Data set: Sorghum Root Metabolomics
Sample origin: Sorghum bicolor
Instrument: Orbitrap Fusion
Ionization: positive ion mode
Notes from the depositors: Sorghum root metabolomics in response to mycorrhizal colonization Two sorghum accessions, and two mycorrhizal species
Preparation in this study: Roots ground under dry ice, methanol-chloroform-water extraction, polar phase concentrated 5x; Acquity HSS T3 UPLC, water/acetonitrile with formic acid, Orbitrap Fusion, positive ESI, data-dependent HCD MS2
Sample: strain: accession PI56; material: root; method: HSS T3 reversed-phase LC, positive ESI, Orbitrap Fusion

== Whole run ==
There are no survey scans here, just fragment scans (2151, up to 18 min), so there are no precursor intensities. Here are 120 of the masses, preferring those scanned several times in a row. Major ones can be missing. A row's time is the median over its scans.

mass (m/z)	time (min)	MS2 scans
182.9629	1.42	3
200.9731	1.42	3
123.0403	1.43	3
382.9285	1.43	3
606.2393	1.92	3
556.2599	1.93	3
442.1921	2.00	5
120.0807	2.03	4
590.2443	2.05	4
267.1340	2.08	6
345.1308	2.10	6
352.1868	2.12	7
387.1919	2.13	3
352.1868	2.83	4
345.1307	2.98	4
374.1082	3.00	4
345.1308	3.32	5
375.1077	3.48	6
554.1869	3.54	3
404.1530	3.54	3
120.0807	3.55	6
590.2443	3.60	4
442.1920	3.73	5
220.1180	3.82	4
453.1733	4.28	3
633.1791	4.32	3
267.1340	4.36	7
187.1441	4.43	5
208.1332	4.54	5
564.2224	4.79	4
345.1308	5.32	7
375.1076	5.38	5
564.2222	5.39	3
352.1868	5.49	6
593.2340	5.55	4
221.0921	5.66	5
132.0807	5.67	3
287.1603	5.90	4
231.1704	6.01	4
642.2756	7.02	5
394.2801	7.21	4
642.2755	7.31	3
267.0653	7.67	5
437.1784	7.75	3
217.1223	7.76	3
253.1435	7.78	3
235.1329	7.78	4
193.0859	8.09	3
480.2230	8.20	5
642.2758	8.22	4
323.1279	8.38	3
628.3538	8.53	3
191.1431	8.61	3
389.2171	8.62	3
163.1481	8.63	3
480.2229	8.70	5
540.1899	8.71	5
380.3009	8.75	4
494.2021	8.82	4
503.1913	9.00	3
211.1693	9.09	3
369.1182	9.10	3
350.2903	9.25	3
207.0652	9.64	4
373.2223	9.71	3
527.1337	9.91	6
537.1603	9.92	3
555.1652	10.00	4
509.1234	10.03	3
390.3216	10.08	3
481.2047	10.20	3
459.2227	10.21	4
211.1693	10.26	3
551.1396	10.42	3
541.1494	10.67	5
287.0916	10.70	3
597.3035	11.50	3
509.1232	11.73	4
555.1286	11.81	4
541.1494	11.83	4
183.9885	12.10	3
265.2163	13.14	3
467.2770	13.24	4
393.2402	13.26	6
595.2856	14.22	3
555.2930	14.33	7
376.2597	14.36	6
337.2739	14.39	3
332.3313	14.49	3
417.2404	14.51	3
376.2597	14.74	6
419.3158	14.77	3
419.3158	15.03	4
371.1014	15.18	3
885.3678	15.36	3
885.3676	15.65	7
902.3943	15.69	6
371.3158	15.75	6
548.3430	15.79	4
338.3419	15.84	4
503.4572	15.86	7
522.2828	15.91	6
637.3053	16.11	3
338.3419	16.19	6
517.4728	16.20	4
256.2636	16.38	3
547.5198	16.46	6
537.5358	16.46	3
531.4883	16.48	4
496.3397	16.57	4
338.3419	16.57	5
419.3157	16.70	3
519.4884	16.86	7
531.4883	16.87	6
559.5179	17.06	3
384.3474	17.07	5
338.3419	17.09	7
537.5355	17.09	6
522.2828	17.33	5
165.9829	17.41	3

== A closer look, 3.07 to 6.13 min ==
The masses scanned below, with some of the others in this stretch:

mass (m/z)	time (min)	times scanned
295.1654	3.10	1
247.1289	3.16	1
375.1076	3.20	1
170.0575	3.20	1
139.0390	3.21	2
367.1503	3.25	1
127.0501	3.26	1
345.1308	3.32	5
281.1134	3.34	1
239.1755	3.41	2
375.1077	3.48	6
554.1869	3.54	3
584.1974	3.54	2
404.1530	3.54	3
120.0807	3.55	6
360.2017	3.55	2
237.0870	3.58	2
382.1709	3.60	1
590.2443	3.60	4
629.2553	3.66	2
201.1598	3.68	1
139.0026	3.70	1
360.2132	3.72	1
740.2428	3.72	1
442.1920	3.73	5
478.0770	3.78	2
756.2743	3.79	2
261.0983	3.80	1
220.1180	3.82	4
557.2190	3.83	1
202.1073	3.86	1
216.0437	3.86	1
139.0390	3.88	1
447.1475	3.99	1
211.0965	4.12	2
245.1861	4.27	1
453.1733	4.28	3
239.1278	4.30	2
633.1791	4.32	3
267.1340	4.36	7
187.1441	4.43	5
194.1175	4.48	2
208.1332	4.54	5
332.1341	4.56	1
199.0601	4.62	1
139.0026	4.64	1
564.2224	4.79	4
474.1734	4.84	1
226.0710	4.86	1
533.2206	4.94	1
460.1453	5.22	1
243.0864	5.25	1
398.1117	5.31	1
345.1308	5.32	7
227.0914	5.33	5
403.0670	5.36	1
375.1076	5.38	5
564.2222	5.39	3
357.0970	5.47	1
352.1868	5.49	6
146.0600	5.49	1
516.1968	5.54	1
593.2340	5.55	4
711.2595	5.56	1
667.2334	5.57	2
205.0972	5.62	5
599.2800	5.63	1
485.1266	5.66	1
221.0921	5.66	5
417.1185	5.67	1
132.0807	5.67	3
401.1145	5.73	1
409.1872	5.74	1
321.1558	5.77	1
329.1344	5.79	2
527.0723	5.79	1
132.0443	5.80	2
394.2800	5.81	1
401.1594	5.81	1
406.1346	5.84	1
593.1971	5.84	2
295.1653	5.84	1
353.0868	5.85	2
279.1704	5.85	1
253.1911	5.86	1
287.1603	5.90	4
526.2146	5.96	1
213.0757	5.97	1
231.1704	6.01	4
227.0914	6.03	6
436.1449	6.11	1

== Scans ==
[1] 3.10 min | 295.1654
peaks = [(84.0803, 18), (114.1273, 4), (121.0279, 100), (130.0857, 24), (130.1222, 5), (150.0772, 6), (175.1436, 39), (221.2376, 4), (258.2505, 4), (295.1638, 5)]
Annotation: Likely formula C15H22N2O4 ([M+H]+, ion C15H23N2O4+). Confidence 0.98.
Fragment ions:
- 295.1638 = C15H23N2O4+ precursor
- 175.1436 = C8H19N2O2+
- 130.1222 = C7H16NO+
- 130.0857 = C6H12NO2+
- 121.0279 = C7H5O2+
- 84.0803 = C5H10N+

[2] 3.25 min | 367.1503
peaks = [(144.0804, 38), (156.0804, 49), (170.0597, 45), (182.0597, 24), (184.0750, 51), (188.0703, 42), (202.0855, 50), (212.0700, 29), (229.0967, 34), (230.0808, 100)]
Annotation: Ion C17H23N2O7+; neutral C17H22N2O7, RDBE 8; structure open.
Fragment ions:
- 230.0808 = C13H12NO3+
- 229.0967 = C13H13N2O2+
- 202.0855 = C12H12NO2+
- 188.0703 = C11H10NO2+
- 184.0750 = C12H10NO+
- 182.0597 = C12H8NO+
- 170.0597 = C11H8NO+
- 156.0804 = C11H10N+
- 144.0804 = C10H10N+

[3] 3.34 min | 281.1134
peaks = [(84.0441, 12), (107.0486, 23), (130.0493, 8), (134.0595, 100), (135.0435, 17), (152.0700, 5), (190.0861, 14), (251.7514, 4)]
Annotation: Likely formula C13H16N2O5 ([M+H]+, ion C13H17N2O5+). Confidence 0.98. Class: Carboxylic acids and derivatives.
Fragment ions:
- 190.0861 = C11H12NO2+ loss of C2H5NO3
- 152.0700 = C8H10NO2+
- 135.0435 = C8H7O2+
- 134.0595 = C8H8NO+
- 130.0493 = C5H8NO3+
- 107.0486 = C7H7O+
- 84.0441 = C4H6NO+
Candidates for C13H16N2O5 [M+H]+, with the chance of each:
- NC(CCC(=O)NCc1ccc(C(=O)O)cc1)C(=O)O: 20%
- NC(CCC(=O)NCC(=O)c1ccc(O)cc1)C(=O)O (in silico): 13%
- 2-[[4-(aminomethyl)benzoyl]amino]pentanedioic acid, NCc1ccc(C(=O)NC(CCC(=O)O)C(=O)O)cc1: 4%
- not listed: 63%

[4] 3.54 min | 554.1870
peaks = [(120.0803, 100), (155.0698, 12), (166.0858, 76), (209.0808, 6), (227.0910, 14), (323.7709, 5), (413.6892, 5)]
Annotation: Best ion formula, uncertain: C25H32NO13+. Confidence 0.67. Class: Carboxylic acids and derivatives.
Fragment ions:
- 227.0910 = C11H15O5+
- 209.0808 = C11H13O4+
- 166.0858 = C9H12NO2+
- 155.0698 = C8H11O3+
- 120.0803 = C8H10N+

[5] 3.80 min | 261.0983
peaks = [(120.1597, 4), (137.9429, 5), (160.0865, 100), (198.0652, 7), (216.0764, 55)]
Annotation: Likely formula C12H12N4O3 ([M+H]+, ion C12H13N4O3+). Confidence 0.92.
Fragment ions:
- 216.0764 = C11H10N3O2+ loss of CH3NO
- 198.0652 = C11H8N3O+ loss of CH5NO2
- 160.0865 = C9H10N3+

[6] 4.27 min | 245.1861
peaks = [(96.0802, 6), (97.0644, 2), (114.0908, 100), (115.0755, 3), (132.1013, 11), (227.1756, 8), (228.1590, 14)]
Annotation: [M+H]+ of C12H24N2O3, probably N-(6-aminohexanoyl)-6-aminohexanoic acid, NCCCCCC(=O)NCCCCCC(=O)O. Confidence 0.73. Class: Fatty Acyls.
Fragment ions:
- 228.1590 = C12H22NO3+ loss of NH3
- 227.1756 = C12H23N2O2+ loss of H2O
- 132.1013 = C6H14NO2+
- 114.0908 = C6H12NO+
- 96.0802 = C6H10N+
Candidates for C12H24N2O3 [M+H]+, with the chance of each:
- N-(6-aminohexanoyl)-6-aminohexanoic acid, NCCCCCC(=O)NCCCCCC(=O)O: 73%
- not listed: 27%

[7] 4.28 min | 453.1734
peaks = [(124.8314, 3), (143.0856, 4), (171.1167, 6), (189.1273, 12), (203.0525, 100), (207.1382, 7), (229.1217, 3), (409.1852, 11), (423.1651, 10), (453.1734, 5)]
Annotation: Likely formula C20H30O10 ([M+Na]+, ion C20H30NaO10+). Confidence 0.71.
Fragment ions:
- 453.1734 = C20H30NaO10+ precursor
- 207.1382 = C13H19O2+
- 203.0525 = C6H12NaO6+
- 189.1273 = C13H17O+
- 171.1167 = C13H15+

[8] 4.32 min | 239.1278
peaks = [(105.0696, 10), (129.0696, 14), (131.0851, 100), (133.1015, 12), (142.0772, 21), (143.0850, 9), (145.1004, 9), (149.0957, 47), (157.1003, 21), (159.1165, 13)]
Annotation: The ion is C13H19O4+. Confidence 0.99.
Fragment ions:
- 159.1165 = C12H15+ loss of CH4O4
- 157.1003 = C12H13+
- 149.0957 = C10H13O+ loss of C3H6O3
- 145.1004 = C11H13+ loss of C2H6O4
- 143.0850 = C11H11+
- 142.0772 = C11H10+•
- 133.1015 = C10H13+
- 131.0851 = C10H11+
- 129.0696 = C10H9+
- 105.0696 = C8H9+

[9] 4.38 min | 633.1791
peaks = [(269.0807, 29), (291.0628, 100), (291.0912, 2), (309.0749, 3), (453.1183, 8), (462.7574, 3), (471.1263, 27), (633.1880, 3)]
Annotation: Likely formula C28H34O15 ([M+Na]+, ion C28H34NaO15+).

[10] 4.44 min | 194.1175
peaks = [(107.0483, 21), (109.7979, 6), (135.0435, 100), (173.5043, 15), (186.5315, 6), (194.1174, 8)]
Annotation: The ion is C11H16NO2+. Confidence 0.99.
Fragment ions:
- 194.1174 = C11H16NO2+ precursor
- 135.0435 = C8H7O2+ loss of C3H9N
- 107.0483 = C7H7O+ loss of C4H9NO

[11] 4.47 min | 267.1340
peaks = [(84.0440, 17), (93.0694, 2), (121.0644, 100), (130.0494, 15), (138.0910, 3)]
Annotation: Likely formula C13H18N2O4 ([M+H]+, ion C13H19N2O4+). Confidence 1.00.
Fragment ions:
- 130.0494 = C5H8NO3+
- 121.0644 = C8H9O+
- 84.0440 = C4H6NO+
Candidates for C13H18N2O4 [M+H]+, with the chance of each:
- gamma-glutamyltyramine, NC(CCC(=O)NCCc1ccc(O)cc1)C(=O)O: 57%
- not listed: 43%

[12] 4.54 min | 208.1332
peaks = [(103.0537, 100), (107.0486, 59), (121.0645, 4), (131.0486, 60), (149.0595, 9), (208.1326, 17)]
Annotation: The ion is C12H18NO2+. Confidence 1.00.
Fragment ions:
- 208.1326 = C12H18NO2+ precursor
- 149.0595 = C9H9O2+ loss of C3H9N
- 131.0486 = C9H7O+
- 107.0486 = C7H7O+
- 103.0537 = C8H7+

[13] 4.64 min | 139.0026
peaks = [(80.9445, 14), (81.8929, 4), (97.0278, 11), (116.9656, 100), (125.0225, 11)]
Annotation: Likely inorganic or metal-containing ion. Confidence 0.80.

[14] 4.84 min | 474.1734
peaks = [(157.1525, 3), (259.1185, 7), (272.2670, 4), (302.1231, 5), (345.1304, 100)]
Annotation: Tentatively Folinic acid, Nc1nc(=O)c2c([nH]1)NCC(CNc1ccc(C(=O)NC(CCC(=O)O)C(=O)O)cc1)N2C=O or a related isomer (C20H23N7O7, [M+H]+). Confidence 0.63.
Fragment ions:
- 259.1185 = C13H15N4O2+
Candidates for C20H23N7O7 [M+H]+, with the chance of each:
- Folinic acid, Nc1nc(=O)c2c([nH]1)NCC(CNc1ccc(C(=O)NC(CCC(=O)O)C(=O)O)cc1)N2C=O: 29%
- CN1C(=O)c2nc(N)nc(=O)n2CC1CNc1ccc(C(=O)NC(CCC(=O)O)C(=O)O)cc1: 15%
- 10-Formyltetrahydrofolate, Nc1nc2c(c(=O)[nH]1)NC(CN(C=O)c1ccc(C(=O)NC(CCC(=O)O)C(=O)O)cc1)CN2: 5%
- Nc1nc(O)c2c(n1)NC(CNc1ccc(C(=O)NC(CCC(=O)O)C(=O)O)cc1)CN2C=O: 5%
- not listed: 46%

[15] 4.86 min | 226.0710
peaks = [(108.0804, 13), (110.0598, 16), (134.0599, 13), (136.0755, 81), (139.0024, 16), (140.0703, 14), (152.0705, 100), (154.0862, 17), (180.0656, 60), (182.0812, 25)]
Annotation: Likely formula C10H11NO5 ([M+H]+, ion C10H12NO5+). Confidence 0.90.
Fragment ions:
- 182.0812 = C9H12NO3+ loss of CO2
- 180.0656 = C9H10NO3+ loss of CH2O2
- 154.0862 = C8H12NO2+ loss of C2O3
- 152.0705 = C8H10NO2+ loss of C2H2O3
- 140.0703 = C7H10NO2+ loss of C3H2O3
- 136.0755 = C8H10NO+ loss of C2H2O4
- 134.0599 = C8H8NO+ loss of C2H4O4
- 110.0598 = C6H8NO+
- 108.0804 = C7H10N+

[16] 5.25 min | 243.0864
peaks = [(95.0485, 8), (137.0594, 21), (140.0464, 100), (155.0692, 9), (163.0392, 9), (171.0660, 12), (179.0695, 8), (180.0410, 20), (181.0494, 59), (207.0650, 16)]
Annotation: [M+H]+ of C11H14O6; best candidate, uncertain: 2,3-dihydroxy-1-(4-hydroxy-3,5-dimethoxyphenyl)propan-1-one, COc1cc(C(=O)C(O)CO)cc(OC)c1O. Confidence 0.51. Class: Organooxygen compounds.
Fragment ions:
- 207.0650 = C11H11O4+ loss of 2 H2O
- 181.0494 = C9H9O4+ loss of C2H6O2
- 180.0410 = C9H8O4+•
- 179.0695 = C10H11O3+ loss of CH2O2 + H2O
- 163.0392 = C9H7O3+
- 155.0692 = C8H11O3+ loss of C3H4O3
- 140.0464 = C7H8O3+•
- 137.0594 = C8H9O2+
- 95.0485 = C6H7O+
Candidates for C11H14O6 [M+H]+, with the chance of each:
- 2,3-dihydroxy-1-(4-hydroxy-3,5-dimethoxyphenyl)propan-1-one, COc1cc(C(=O)C(O)CO)cc(OC)c1O: 51%
- 3,3-dihydroxy-1-(4-hydroxy-3,5-dimethoxyphenyl)propan-1-one, COc1cc(C(=O)CC(O)O)cc(OC)c1O: 6%
- syringylglycerol, COc1cc(C(=O)OCCO)cc(OC)c1O: 3%
- not listed: 40%

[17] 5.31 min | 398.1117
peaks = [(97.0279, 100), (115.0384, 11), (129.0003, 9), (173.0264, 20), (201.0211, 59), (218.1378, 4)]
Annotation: Best ion formula, uncertain: C14H24NO10S+. Confidence 0.53.
Fragment ions:
- 201.0211 = C8H9O4S+
- 173.0264 = C7H9O3S+
- 129.0003 = C5H5O2S+
- 115.0384 = C5H7O3+
- 97.0279 = C5H5O2+

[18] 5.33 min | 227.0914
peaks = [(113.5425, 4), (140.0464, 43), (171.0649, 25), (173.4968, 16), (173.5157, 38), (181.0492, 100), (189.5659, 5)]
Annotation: Tentatively COc1cc(C(=O)CCO)cc(OC)c1O or a related isomer (C11H14O5, [M+H]+). Confidence 0.52.
Fragment ions:
- 181.0492 = C9H9O4+ loss of C2H6O
- 171.0649 = C8H11O4+ loss of C3H4O
- 140.0464 = C7H8O3+•
Candidates for C11H14O5 [M+H]+, with the chance of each:
- COc1cc(C(=O)CCO)cc(OC)c1O: 30%
- 3-hydroxy-1-(3-hydroxy-4,5-dimethoxyphenyl)propan-1-one, COc1cc(C(=O)CCO)cc(O)c1OC: 4%
- not listed: 66%

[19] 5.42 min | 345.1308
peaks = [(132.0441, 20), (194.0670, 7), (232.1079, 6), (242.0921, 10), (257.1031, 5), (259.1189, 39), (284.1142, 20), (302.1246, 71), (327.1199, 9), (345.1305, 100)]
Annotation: Likely calcium adduct ion: CaC11H26N2O6Na+. Confidence 0.56.

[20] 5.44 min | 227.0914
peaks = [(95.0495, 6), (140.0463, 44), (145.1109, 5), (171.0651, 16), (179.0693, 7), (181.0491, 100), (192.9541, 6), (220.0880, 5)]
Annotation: Tentatively COc1cc(C(=O)CCO)cc(OC)c1O or a related isomer (C11H14O5, [M+H]+). Confidence 0.52. Class: Organooxygen compounds.
Fragment ions:
- 181.0491 = C9H9O4+ loss of C2H6O
- 179.0693 = C10H11O3+ loss of CH4O2
- 171.0651 = C8H11O4+ loss of C3H4O
- 140.0463 = C7H8O3+•
- 95.0495 = C6H7O+
Candidates for C11H14O5 [M+H]+, with the chance of each:
- COc1cc(C(=O)CCO)cc(OC)c1O: 30%
- 3-hydroxy-1-(3-hydroxy-4,5-dimethoxyphenyl)propan-1-one, COc1cc(C(=O)CCO)cc(O)c1OC: 4%
- not listed: 66%

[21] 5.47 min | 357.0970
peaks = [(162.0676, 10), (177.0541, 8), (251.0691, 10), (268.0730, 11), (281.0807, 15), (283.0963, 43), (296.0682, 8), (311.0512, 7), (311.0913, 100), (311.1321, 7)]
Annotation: The ion is C19H17O7+.

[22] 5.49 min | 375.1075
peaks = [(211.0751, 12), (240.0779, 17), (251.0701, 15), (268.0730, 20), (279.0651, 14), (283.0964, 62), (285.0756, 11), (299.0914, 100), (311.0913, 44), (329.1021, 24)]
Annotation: Likely formula C19H18O8 ([M+H]+, ion C19H19O8+).

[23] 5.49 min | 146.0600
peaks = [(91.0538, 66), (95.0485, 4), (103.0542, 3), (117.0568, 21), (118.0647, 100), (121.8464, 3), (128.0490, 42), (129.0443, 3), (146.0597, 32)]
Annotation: The ion is C9H8NO+. May be an in-source fragment. Confidence 1.00.
Fragment ions:
- 146.0597 = C9H8NO+ precursor
- 128.0490 = C9H6N+ loss of H2O
- 118.0647 = C8H8N+ loss of CO
- 117.0568 = C8H7N+•
- 91.0538 = C7H7+ loss of C2HNO

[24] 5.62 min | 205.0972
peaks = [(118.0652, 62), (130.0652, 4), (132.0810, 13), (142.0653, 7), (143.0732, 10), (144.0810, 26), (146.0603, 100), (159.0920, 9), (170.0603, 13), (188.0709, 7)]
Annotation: [M+H]+ of C11H12N2O2, probably Tryptophan, NC(Cc1c[nH]c2ccccc12)C(=O)O. Confidence 0.71. Class: Indoles and derivatives.
Fragment ions:
- 188.0709 = C11H10NO2+ loss of NH3
- 170.0603 = C11H8NO+ loss of H2O + NH3
- 159.0920 = C10H11N2+ tryptophan immonium
- 146.0603 = C9H8NO+ loss of C2H5NO
- 144.0810 = C10H10N+ loss of CH3NO2
- 142.0653 = C10H8N+ loss of CH5NO2
- 132.0810 = C9H10N+ loss of C2H3NO2
- 118.0652 = C8H8N+ loss of C3H5NO2
Candidates for C11H12N2O2 [M+H]+, with the chance of each:
- Tryptophan, NC(Cc1c[nH]c2ccccc12)C(=O)O: 71%
- not listed: 29%

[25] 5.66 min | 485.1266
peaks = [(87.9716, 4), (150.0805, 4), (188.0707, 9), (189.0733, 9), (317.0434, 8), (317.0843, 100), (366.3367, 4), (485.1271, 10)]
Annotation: Best ion formula, uncertain: C19H26NaO13+.

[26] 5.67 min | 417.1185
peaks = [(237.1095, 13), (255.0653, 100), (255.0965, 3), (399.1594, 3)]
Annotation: Tentatively Daidzin, O=c1c(-c2ccc(O)cc2)coc2cc(OC3OC(CO)C(O)C(O)C3O)ccc12 or a related isomer (C21H20O9, [M+H]+). Confidence 0.60.
Fragment ions:
- 255.0653 = C15H11O4+
Candidates for C21H20O9 [M+H]+, with the chance of each:
- Daidzin, O=c1c(-c2ccc(O)cc2)coc2cc(OC3OC(CO)C(O)C(O)C3O)ccc12: 16%
- O=c1cc(-c2ccccc2)oc2cc(OC3OC(CO)C(O)C(O)C3O)cc(O)c12: 4%
- not listed: 80%

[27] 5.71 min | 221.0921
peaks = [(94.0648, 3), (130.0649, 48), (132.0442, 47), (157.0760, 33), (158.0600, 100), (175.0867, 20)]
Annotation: [M+H]+ of C11H12N2O3; best candidate, uncertain: Oxindolylalanine, NC(CC1C(=O)Nc2ccccc21)C(=O)O. Confidence 0.57.
Fragment ions:
- 175.0867 = C10H11N2O+ loss of CH2O2
- 158.0600 = C10H8NO+ loss of CH5NO2
- 157.0760 = C10H9N2+ loss of CH2O2 + H2O
- 132.0442 = C8H6NO+ loss of C3H7NO2
- 130.0649 = C9H8N+ loss of C2H5NO3
Candidates for C11H12N2O3 [M+H]+, with the chance of each:
- Oxindolylalanine, NC(CC1C(=O)Nc2ccccc21)C(=O)O: 57%
- O=C(O)C1CC2c3ccccc3NOC2N1: 6%
- O=C(O)C1CC2(O)c3ccccc3NC2N1: 5%
- not listed: 32%

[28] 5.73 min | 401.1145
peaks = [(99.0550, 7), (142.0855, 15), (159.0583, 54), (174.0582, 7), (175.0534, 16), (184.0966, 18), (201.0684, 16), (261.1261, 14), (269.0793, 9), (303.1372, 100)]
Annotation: [M+H]+ of C13H25N2O8PS; best candidate, uncertain: S-acetylphosphopantotheine, CC(=O)SCCNC(=O)CCNC(=O)C(O)C(C)(C)COP(=O)(O)O. Confidence 0.68. Class: Carboxylic acids and derivatives.
Fragment ions:
- 303.1372 = C13H23N2O4S+ loss of H3PO4
- 261.1261 = C11H21N2O3S+
- 201.0684 = C8H13N2O2S+
- 184.0966 = C9H14NO3+
- 175.0534 = C6H11N2O2S+
- 174.0582 = C7H12NO2S+
- 159.0583 = C6H11N2OS+
- 142.0855 = C7H12NO2+
- 99.0550 = C4H7N2O+
Candidates for C13H25N2O8PS [M+H]+, with the chance of each:
- S-acetylphosphopantotheine, CC(=O)SCCNC(=O)CCNC(=O)C(O)C(C)(C)COP(=O)(O)O: 68%
- not listed: 32%

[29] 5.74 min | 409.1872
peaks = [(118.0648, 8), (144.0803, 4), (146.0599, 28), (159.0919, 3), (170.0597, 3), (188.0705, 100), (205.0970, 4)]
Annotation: The ion is C22H25N4O4+. Confidence 0.99. Class: Indoles and derivatives.
Fragment ions:
- 188.0705 = C11H10NO2+
- 146.0599 = C9H8NO+
- 144.0803 = C10H10N+
- 118.0648 = C8H8N+

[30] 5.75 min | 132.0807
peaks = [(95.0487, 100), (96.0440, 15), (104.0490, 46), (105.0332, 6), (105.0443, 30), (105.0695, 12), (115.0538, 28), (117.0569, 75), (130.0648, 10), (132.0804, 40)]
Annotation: The ion is C9H10N+. May be an in-source fragment. Confidence 1.00.
Fragment ions:
- 132.0804 = C9H10N+ precursor
- 117.0569 = C8H7N+•
- 115.0538 = C9H7+ loss of NH3
- 105.0695 = C8H9+ loss of HCN
- 104.0490 = C7H6N+ loss of C2H4

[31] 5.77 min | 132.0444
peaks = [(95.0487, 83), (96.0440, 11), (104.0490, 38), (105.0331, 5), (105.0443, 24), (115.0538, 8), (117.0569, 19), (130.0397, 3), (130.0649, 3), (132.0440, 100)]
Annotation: Best ion formula, uncertain: C8H6NO+. May be an in-source fragment.

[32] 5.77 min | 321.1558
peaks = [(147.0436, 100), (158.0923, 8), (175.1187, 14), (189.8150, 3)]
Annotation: Likely formula C15H20N4O4 ([M+H]+, ion C15H21N4O4+). Confidence 1.00.
Fragment ions:
- 175.1187 = C6H15N4O2+
- 158.0923 = C6H12N3O2+
- 147.0436 = C9H7O2+
Candidates for C15H20N4O4 [M+H]+, with the chance of each:
- N=C(N)NCCCC(NC(=O)C=Cc1ccc(O)cc1)C(=O)O (in silico): 11%
- NC(N)=NCCCC(N)C(=O)OC(=O)C=Cc1ccc(O)cc1: 4%
- N=C(NCCCC(N)C(=O)O)NC(=O)C=Cc1ccc(O)cc1 (in silico): 4%
- not listed: 81%

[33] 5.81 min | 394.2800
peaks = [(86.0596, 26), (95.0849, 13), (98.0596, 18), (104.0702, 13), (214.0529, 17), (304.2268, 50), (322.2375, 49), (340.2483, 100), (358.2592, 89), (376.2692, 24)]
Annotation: Likely formula C19H39NO7 ([M+H]+, ion C19H40NO7+).

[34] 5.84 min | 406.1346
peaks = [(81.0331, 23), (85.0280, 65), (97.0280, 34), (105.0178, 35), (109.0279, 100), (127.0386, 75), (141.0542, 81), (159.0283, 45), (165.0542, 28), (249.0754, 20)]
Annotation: Likely formula C16H20O11 ([M+NH4]+, ion C16H24NO11+). Confidence 0.96. Class: Organooxygen compounds.
Fragment ions:
- 249.0754 = C13H13O5+
- 165.0542 = C9H9O3+
- 159.0283 = C6H7O5+
- 141.0542 = C7H9O3+
- 127.0386 = C6H7O3+
- 109.0279 = C6H5O2+
- 105.0178 = C3H5O4+
- 97.0280 = C5H5O2+
- 85.0280 = C4H5O2+
- 81.0331 = C5H5O+
Candidates for C16H20O11 [M+NH4]+, with the chance of each:
- COc1cc(OC2OC(COC(=O)CC(=O)O)C(O)C(O)C2O)ccc1O (in silico): 13%
- not listed: 87%

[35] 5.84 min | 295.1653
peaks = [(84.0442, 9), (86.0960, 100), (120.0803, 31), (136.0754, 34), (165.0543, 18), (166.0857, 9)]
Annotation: Tentatively H-Leu-Tyr-OH, CC(C)CC(N)C(=O)NC(Cc1ccc(O)cc1)C(=O)O or a related isomer (C15H22N2O4, [M+H]+). Confidence 0.54.
Fragment ions:
- 166.0857 = C9H12NO2+
- 165.0543 = C9H9O3+
- 136.0754 = C8H10NO+
- 120.0803 = C8H10N+
- 86.0960 = C5H12N+
- 84.0442 = C4H6NO+

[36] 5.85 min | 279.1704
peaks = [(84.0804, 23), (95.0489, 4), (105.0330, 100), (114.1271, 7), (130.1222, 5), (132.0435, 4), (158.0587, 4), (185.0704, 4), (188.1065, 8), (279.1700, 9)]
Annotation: The ion is C15H23N2O3+. Confidence 0.99.
Fragment ions:
- 279.1700 = C15H23N2O3+ precursor
- 188.1065 = C12H14NO+ loss of C3H9NO2
- 130.1222 = C7H16NO+
- 114.1271 = C7H16N+
- 105.0330 = C7H5O+
- 84.0804 = C5H10N+
Candidates for C15H22N2O3 [M+H]+, with the chance of each:
- ethyl (2S)-6-amino-2-benzamidohexanoate, CCOC(=O)C(CCCCN)NC(=O)c1ccccc1: 7%
- CN(C)CCCCC(NC(=O)c1ccccc1)C(=O)O (in silico): 6%
- not listed: 87%

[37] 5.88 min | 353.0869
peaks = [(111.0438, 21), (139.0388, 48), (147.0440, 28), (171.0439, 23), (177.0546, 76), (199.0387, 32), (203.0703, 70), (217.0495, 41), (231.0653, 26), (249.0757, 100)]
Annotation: Likely formula C16H16O9 ([M+H]+, ion C16H17O9+). Confidence 0.87.
Fragment ions:
- 249.0757 = C13H13O5+
- 231.0653 = C13H11O4+
- 217.0495 = C12H9O4+
- 203.0703 = C12H11O3+
- 199.0387 = C12H7O3+
- 177.0546 = C10H9O3+
- 171.0439 = C11H7O2+
- 147.0440 = C9H7O2+
- 139.0388 = C7H7O3+
- 111.0438 = C6H7O2+

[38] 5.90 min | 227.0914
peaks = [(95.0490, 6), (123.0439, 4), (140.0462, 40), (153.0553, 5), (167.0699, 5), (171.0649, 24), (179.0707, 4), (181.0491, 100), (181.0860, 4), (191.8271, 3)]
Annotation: Tentatively COc1cc(C(=O)CCO)cc(OC)c1O or a related isomer (C11H14O5, [M+H]+). Confidence 0.52. Class: Organooxygen compounds.
Fragment ions:
- 181.0860 = C10H13O3+ loss of CH2O2
- 181.0491 = C9H9O4+ loss of C2H6O
- 171.0649 = C8H11O4+ loss of C3H4O
- 167.0699 = C9H11O3+ loss of C2H4O2
- 140.0462 = C7H8O3+•
- 123.0439 = C7H7O2+
- 95.0490 = C6H7O+
Candidates for C11H14O5 [M+H]+, with the chance of each:
- COc1cc(C(=O)CCO)cc(OC)c1O: 31%
- 3-hydroxy-1-(3-hydroxy-4,5-dimethoxyphenyl)propan-1-one, COc1cc(C(=O)CCO)cc(O)c1OC: 4%
- not listed: 65%

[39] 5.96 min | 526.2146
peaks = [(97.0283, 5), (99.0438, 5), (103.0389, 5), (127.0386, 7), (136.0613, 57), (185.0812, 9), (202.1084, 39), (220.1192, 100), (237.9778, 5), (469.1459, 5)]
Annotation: Likely formula C22H31N5O10 ([M+H]+, ion C22H32N5O10+). Confidence 0.76.
Fragment ions:
- 220.1192 = C10H14N5O+
- 202.1084 = C10H12N5+
- 136.0613 = C5H6N5+
- 127.0386 = C6H7O3+
- 103.0389 = C4H7O3+
- 99.0438 = C5H7O2+
- 97.0283 = C5H5O2+

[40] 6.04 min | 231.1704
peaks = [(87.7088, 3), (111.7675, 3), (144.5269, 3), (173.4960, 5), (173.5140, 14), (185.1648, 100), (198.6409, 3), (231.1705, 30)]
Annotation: Likely formula C11H22N2O3 ([M+H]+, ion C11H23N2O3+). Confidence 0.83. Class: Carboxylic acids and derivatives. This scan alone may not settle the call.
Fragment ions:
- 231.1705 = C11H23N2O3+ precursor
- 185.1648 = C10H21N2O+ loss of CH2O2

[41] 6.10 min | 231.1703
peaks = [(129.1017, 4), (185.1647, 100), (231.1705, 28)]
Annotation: Likely formula C11H22N2O3 ([M+H]+, ion C11H23N2O3+). Confidence 0.90.
Fragment ions:
- 231.1705 = C11H23N2O3+ precursor
- 185.1647 = C10H21N2O+ loss of CH2O2

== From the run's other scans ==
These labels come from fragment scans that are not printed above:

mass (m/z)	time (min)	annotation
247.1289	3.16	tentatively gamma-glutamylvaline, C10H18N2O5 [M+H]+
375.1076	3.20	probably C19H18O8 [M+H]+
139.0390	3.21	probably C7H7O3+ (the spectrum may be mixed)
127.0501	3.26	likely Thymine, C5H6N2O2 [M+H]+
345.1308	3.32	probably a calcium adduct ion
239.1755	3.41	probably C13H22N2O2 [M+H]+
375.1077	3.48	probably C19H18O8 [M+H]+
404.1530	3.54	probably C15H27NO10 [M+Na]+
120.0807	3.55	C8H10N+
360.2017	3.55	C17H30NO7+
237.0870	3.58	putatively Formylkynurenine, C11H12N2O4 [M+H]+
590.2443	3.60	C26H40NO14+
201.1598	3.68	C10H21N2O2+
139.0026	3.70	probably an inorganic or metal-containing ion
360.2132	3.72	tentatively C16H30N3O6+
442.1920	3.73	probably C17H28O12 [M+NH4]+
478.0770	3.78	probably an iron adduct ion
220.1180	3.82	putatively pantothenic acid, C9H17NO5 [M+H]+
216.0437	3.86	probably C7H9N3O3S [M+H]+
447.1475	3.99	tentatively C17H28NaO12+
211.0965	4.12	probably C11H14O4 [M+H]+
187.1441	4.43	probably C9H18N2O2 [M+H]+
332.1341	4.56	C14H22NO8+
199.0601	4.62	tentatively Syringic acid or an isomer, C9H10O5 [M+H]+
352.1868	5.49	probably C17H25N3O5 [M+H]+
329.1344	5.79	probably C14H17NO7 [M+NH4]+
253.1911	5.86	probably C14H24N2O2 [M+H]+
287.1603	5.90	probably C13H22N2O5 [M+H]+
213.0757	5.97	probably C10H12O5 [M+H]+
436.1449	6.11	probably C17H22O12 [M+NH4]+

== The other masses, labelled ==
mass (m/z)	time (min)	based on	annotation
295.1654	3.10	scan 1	probably C15H22N2O4 [M+H]+
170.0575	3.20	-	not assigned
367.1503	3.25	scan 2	C17H23N2O7+
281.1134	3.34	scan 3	probably C13H16N2O5 [M+H]+
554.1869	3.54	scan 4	tentatively C25H32NO13+
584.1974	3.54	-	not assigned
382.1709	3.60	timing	probably [M+H]+ of the molecule that gives 404.1530 (C15H27NO10)
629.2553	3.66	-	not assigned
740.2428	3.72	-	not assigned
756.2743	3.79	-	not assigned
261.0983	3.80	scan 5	probably C12H12N4O3 [M+H]+
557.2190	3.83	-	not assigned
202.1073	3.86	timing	probably [M+H-H2O]+ of the molecule that gives 220.1180 (putatively pantothenic acid)
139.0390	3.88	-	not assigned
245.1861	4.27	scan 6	likely N-(6-aminohexanoyl)-6-aminohexanoic acid, C12H24N2O3 [M+H]+, usually a lab contaminant
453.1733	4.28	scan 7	probably C20H30O10 [M+Na]+
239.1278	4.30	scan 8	C13H19O4+
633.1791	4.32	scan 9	probably C28H34O15 [M+Na]+
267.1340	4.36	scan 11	probably C13H18N2O4 [M+H]+
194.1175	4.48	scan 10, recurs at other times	C11H16NO2+ (perhaps background, or a peak's tail)
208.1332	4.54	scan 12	C12H18NO2+
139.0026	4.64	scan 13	probably an inorganic or metal-containing ion
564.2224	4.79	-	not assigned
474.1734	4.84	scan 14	tentatively Folinic acid or an isomer, C20H23N7O7 [M+H]+
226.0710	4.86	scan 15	probably C10H11NO5 [M+H]+
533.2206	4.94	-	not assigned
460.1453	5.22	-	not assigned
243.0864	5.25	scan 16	tentatively 2,3-dihydroxy-1-(4-hydroxy-3,5-dimethoxyphenyl)propan-1-one, C11H14O6 [M+H]+
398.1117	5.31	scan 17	tentatively C14H24NO10S+
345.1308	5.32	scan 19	probably a calcium adduct ion
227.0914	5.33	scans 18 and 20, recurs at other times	tentatively COc1cc(C(=O)CCO)cc(OC)c1O or an isomer, C11H14O5 [M+H]+ (perhaps background, or a peak's tail)
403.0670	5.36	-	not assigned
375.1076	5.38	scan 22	probably C19H18O8 [M+H]+
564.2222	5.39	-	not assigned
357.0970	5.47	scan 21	probably C19H17O7+
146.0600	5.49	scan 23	C9H8NO+
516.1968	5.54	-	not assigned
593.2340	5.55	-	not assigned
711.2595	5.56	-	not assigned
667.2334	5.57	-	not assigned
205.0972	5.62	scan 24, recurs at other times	likely Tryptophan, C11H12N2O2 [M+H]+ (perhaps background, or a peak's tail)
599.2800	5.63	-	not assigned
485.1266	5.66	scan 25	tentatively C19H26NaO13+
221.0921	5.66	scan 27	tentatively Oxindolylalanine, C11H12N2O3 [M+H]+
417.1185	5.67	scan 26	tentatively Daidzin or an isomer, C21H20O9 [M+H]+
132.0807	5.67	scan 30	C9H10N+
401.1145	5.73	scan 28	tentatively S-acetylphosphopantotheine, C13H25N2O8PS [M+H]+
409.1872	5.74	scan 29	C22H25N4O4+
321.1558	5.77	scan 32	probably C15H20N4O4 [M+H]+
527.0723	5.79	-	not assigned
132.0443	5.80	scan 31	tentatively C8H6NO+
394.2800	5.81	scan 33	probably C19H39NO7 [M+H]+
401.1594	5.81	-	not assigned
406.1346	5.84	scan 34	probably C16H20O11 [M+NH4]+
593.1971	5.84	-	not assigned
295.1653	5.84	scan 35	tentatively H-Leu-Tyr-OH or an isomer, C15H22N2O4 [M+H]+
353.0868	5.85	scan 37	probably C16H16O9 [M+H]+
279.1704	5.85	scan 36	C15H23N2O3+
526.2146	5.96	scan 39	probably C22H31N5O10 [M+H]+
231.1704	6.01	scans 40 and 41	probably C11H22N2O3 [M+H]+
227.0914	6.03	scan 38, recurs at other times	tentatively COc1cc(C(=O)CCO)cc(OC)c1O or an isomer, C11H14O5 [M+H]+ (perhaps background, or a peak's tail)

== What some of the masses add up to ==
- At 3.54 min, 2 masses probably come from one molecule, C15H27NO10: 404.1530 [M+Na]+ and 382.1709 [M+H]+.
- At 3.82 min, 2 masses probably come from one molecule, putatively pantothenic acid (C9H17NO5): 220.1180 [M+H]+ and 202.1073 [M+H-H2O]+.